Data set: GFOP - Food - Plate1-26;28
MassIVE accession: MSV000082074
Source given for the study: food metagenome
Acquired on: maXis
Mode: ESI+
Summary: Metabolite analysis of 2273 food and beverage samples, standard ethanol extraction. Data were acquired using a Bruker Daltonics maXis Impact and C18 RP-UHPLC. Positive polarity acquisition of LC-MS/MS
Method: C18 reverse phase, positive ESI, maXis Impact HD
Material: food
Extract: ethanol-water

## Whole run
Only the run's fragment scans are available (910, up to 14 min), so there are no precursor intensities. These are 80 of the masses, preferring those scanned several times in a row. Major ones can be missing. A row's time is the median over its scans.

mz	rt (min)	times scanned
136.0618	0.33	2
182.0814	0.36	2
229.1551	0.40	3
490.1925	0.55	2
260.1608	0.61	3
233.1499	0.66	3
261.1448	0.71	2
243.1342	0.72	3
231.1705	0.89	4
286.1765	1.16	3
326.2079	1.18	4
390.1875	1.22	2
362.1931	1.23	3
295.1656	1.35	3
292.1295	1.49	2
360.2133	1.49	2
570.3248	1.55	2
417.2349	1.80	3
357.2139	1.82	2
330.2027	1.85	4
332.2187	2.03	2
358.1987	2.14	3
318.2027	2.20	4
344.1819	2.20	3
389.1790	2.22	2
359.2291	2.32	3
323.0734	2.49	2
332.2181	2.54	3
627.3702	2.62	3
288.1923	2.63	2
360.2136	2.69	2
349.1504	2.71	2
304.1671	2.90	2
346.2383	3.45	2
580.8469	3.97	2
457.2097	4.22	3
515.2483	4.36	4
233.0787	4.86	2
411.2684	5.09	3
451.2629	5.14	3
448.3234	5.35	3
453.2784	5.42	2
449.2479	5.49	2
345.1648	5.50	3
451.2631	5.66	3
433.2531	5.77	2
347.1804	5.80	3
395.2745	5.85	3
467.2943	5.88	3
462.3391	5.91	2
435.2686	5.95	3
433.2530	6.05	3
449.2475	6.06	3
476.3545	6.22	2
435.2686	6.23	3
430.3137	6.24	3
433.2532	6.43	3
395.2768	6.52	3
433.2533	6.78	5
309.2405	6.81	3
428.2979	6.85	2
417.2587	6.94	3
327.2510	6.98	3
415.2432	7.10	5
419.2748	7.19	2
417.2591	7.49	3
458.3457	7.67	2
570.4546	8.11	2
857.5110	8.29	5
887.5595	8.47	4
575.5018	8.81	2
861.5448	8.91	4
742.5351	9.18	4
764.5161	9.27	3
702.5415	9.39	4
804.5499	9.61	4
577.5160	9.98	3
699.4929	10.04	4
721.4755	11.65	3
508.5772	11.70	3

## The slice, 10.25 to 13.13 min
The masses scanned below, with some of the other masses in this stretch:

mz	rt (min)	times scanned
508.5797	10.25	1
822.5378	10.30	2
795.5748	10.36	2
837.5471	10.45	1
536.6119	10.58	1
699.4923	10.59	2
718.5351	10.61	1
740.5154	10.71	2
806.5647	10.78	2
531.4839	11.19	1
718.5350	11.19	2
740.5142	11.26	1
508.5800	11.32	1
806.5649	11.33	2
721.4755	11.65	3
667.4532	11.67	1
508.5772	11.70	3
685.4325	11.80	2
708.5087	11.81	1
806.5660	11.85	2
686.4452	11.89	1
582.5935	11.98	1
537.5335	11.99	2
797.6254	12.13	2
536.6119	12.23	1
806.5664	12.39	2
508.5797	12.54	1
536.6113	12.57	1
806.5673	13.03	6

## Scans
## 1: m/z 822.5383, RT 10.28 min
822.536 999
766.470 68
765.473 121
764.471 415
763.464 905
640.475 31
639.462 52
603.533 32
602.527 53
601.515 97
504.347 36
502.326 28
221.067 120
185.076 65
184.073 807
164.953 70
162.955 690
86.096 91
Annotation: Precursor loses C3H9N to 763.464. Small ions: 86.096 C5H12N+. No formula scored well. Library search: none.

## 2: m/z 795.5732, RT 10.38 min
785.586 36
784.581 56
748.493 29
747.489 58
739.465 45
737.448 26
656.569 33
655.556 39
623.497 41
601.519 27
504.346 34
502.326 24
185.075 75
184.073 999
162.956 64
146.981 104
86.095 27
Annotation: Best ion formula, uncertain: C44H80N2O8P+. Another ion of the same compound would help confirm this. Estimated probability 0.70.
Assigned peaks:
- 184.073: C5H15NO4P+

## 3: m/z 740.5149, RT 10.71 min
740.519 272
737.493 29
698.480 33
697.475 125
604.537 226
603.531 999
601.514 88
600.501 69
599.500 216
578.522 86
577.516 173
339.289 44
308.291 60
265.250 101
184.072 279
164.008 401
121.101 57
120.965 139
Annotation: Best ion formula, uncertain: C41H75NO8P+. Estimated probability 0.88. Class: Glycerophospholipids. A better scan would help confirm this.
Assigned peaks:
- 740.519: C41H75NO8P+ (precursor)
- 697.475: C39H70O8P+ loss of C2H5N
- 599.500: C39H67O4+ loss of C2H8NO4P
- 339.289: C21H39O3+
- 308.291: C20H38NO+
- 265.250: C18H33O+
- 184.072: C5H15NO4P+
- 121.101: C9H13+

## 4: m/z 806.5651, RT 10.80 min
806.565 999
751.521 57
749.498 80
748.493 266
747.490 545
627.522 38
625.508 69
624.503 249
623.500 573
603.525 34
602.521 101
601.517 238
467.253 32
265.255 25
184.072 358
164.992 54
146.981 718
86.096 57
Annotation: Best ion formula, uncertain: C44H82NNaO8P+. Estimated probability 0.74. Class: Glycerophospholipids.
Assigned peaks:
- 806.565: C44H82NNaO8P+ (precursor)
- 747.490: C41H73NaO8P+ loss of C3H9N
- 164.992: C2H7NaO5P+
- 146.981: C2H5NaO4P+
- 86.096: C5H12N+

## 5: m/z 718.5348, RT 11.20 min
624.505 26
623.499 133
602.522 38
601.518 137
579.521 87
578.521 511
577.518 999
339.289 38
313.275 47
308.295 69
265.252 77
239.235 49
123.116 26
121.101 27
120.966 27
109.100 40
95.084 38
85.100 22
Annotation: Lipid: PE 34:1 (C39H76NO8P, [M+H]+).
Assigned peaks:
- 623.499: C34H72O7P+ loss of C5H5NO
- 578.521: C33H73NO4P+ loss of C6H4O4
- 577.518: C37H69O4+ loss of C2H8NO4P
- 313.275: C19H37O3+
- 308.295: C20H38NO+
- 265.252: C18H33O+
- 239.235: C16H31O+

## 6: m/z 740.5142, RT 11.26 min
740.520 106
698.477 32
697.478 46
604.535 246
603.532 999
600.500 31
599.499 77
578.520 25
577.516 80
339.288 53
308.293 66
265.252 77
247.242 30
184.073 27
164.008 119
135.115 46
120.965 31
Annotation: Appears at about the same time as scan 5, and the two masses fit one molecule, C39H76NO8P, as [M+H]+ there and [M+Na]+ here. Without that clue: Best ion formula, uncertain: C41H75NO8P+. Estimated probability 0.81. Class: Glycerophospholipids. A better scan would help confirm this.
Assigned peaks:
- 740.520: C41H75NO8P+ (precursor)
- 697.478: C39H70O8P+ loss of C2H5N
- 599.499: C39H67O4+ loss of C2H8NO4P
- 339.288: C21H39O3+
- 308.293: C20H38NO+
- 265.252: C18H33O+
- 135.115: C10H15+

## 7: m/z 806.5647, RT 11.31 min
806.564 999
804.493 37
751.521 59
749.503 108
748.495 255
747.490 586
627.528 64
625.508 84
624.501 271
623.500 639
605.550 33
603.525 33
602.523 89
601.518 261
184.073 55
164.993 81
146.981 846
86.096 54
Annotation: Best ion formula, uncertain: C44H82NNaO8P+. Estimated probability 0.74. Class: Glycerophospholipids.
Assigned peaks:
- 806.564: C44H82NNaO8P+ (precursor)
- 749.503: C41H75NaO8P+ loss of C3H7N
- 747.490: C41H73NaO8P+ loss of C3H9N
- 146.981: C2H5NaO4P+
- 86.096: C5H12N+

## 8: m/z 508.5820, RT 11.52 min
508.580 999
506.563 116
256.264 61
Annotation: The ion is C35H74N+. A better scan would help confirm this.

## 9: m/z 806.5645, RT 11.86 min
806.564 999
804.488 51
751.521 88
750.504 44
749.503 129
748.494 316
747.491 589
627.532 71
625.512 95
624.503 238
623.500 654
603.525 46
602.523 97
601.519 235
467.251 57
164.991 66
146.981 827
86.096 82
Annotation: Best ion formula, uncertain: C44H82NNaO8P+. Estimated probability 0.74. Class: Glycerophospholipids.
Assigned peaks:
- 806.564: C44H82NNaO8P+ (precursor)
- 750.504: C40H74NNaO8P+ loss of C4H8
- 749.503: C41H75NaO8P+ loss of C3H7N
- 748.494: C40H72NNaO8P+ loss of C4H10
- 747.491: C41H73NaO8P+ loss of C3H9N
- 164.991: C2H7NaO5P+
- 146.981: C2H5NaO4P+
- 86.096: C5H12N+

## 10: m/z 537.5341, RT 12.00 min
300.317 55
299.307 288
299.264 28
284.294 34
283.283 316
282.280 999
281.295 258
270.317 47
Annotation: [M+H]+ of C34H68N2O2; a weak lead is N-[2-(hexadecanoylamino)ethyl]hexadecanamide, CCCCCCCCCCCCCCCC(=O)NCCNC(=O)CCCCCCCCCCCCCCC or something close to it. Estimated probability 0.68. Class: Fatty Acyls.
Assigned peaks:
- 299.307: C18H39N2O+
- 282.280: C18H36NO+
- 281.295: C18H37N2+
- 270.317: C18H40N+

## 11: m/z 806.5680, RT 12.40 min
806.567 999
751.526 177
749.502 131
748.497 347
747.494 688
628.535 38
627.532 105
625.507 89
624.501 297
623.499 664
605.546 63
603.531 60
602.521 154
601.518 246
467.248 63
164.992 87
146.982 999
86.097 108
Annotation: Best ion formula, uncertain: C44H82NNaO8P+. Estimated probability 0.74. Class: Glycerophospholipids.
Assigned peaks:
- 806.567: C44H82NNaO8P+ (precursor)
- 747.494: C41H73NaO8P+ loss of C3H9N
- 164.992: C2H7NaO5P+
- 146.982: C2H5NaO4P+
- 86.097: C5H12N+

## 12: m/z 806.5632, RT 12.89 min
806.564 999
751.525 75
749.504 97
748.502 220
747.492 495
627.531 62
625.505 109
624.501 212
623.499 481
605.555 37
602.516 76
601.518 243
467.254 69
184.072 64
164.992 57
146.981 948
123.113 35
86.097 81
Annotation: Best ion formula, uncertain: C44H82NNaO8P+. Estimated probability 0.74. Class: Glycerophospholipids.
Assigned peaks:
- 806.564: C44H82NNaO8P+ (precursor)
- 747.492: C41H73NaO8P+ loss of C3H9N
- 164.992: C2H7NaO5P+
- 146.981: C2H5NaO4P+
- 86.097: C5H12N+

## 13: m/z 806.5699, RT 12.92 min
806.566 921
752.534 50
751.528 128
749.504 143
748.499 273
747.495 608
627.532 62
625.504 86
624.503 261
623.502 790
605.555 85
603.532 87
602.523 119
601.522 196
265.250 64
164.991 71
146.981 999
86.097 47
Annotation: Best ion formula, uncertain: C44H82NNaO8P+. Estimated probability 0.74. Class: Glycerophospholipids.
Assigned peaks:
- 806.566: C44H82NNaO8P+ (precursor)
- 749.504: C41H75NaO8P+ loss of C3H7N
- 747.495: C41H73NaO8P+ loss of C3H9N
- 164.991: C2H7NaO5P+
- 146.981: C2H5NaO4P+
- 86.097: C5H12N+

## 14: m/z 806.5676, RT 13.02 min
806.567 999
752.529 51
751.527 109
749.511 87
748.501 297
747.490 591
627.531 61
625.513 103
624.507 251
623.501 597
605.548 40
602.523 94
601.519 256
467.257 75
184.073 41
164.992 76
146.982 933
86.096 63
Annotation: Best ion formula, uncertain: C44H82NNaO8P+. Estimated probability 0.74. Class: Glycerophospholipids.
Assigned peaks:
- 806.567: C44H82NNaO8P+ (precursor)
- 749.511: C41H75NaO8P+ loss of C3H7N
- 747.490: C41H73NaO8P+ loss of C3H9N
- 164.992: C2H7NaO5P+
- 146.982: C2H5NaO4P+
- 86.096: C5H12N+

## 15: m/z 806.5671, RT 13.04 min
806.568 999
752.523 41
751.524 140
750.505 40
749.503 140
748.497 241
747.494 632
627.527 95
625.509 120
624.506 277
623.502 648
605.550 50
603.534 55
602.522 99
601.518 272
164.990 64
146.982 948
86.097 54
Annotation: Best ion formula, uncertain: C44H82NNaO8P+. Estimated probability 0.74. Class: Glycerophospholipids.
Assigned peaks:
- 806.568: C44H82NNaO8P+ (precursor)
- 749.503: C41H75NaO8P+ loss of C3H7N
- 747.494: C41H73NaO8P+ loss of C3H9N
- 146.982: C2H5NaO4P+
- 86.097: C5H12N+

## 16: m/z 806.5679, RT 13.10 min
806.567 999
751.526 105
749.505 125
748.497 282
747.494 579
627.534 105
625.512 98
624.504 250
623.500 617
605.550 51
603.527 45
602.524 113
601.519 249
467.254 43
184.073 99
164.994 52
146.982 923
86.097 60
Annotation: Best ion formula, uncertain: C44H82NNaO8P+. Estimated probability 0.74. Class: Glycerophospholipids.
Assigned peaks:
- 806.567: C44H82NNaO8P+ (precursor)
- 749.505: C41H75NaO8P+ loss of C3H7N
- 747.494: C41H73NaO8P+ loss of C3H9N
- 146.982: C2H5NaO4P+
- 86.097: C5H12N+

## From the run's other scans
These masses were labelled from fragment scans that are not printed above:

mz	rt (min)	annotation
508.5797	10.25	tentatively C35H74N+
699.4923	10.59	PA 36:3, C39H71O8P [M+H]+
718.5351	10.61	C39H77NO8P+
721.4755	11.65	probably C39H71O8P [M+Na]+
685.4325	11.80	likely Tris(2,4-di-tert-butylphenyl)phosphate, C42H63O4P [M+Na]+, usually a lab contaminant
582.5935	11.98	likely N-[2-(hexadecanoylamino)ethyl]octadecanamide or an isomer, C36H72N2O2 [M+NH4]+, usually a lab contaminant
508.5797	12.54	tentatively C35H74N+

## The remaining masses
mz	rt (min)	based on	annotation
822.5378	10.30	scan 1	unassigned
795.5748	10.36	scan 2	tentatively C44H80N2O8P+
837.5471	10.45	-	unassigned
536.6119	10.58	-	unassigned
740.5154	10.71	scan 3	tentatively C41H75NO8P+
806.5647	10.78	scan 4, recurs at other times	tentatively C44H82NNaO8P+ (perhaps background, or a peak's tail)
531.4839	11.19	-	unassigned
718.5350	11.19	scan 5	PE 34:1, C39H76NO8P [M+H]+
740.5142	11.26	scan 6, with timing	tentatively C41H75NO8P+, though it may just be [M+Na]+ of the molecule that gives 718.5350 (PE 34:1)
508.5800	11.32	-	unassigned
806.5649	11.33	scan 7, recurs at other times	tentatively C44H82NNaO8P+ (perhaps background, or a peak's tail)
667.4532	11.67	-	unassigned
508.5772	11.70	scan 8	probably C35H74N+
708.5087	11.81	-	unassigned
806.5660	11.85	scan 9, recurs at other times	tentatively C44H82NNaO8P+ (perhaps background, or a peak's tail)
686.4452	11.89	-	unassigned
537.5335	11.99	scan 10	tentatively N-[2-(hexadecanoylamino)ethyl]hexadecanamide or an isomer, C34H68N2O2 [M+H]+, usually a lab contaminant
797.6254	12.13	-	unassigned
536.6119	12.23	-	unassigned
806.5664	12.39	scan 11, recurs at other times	tentatively C44H82NNaO8P+ (perhaps background, or a peak's tail)
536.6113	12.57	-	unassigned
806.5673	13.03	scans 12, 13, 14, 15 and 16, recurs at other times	tentatively C44H82NNaO8P+ (perhaps background, or a peak's tail)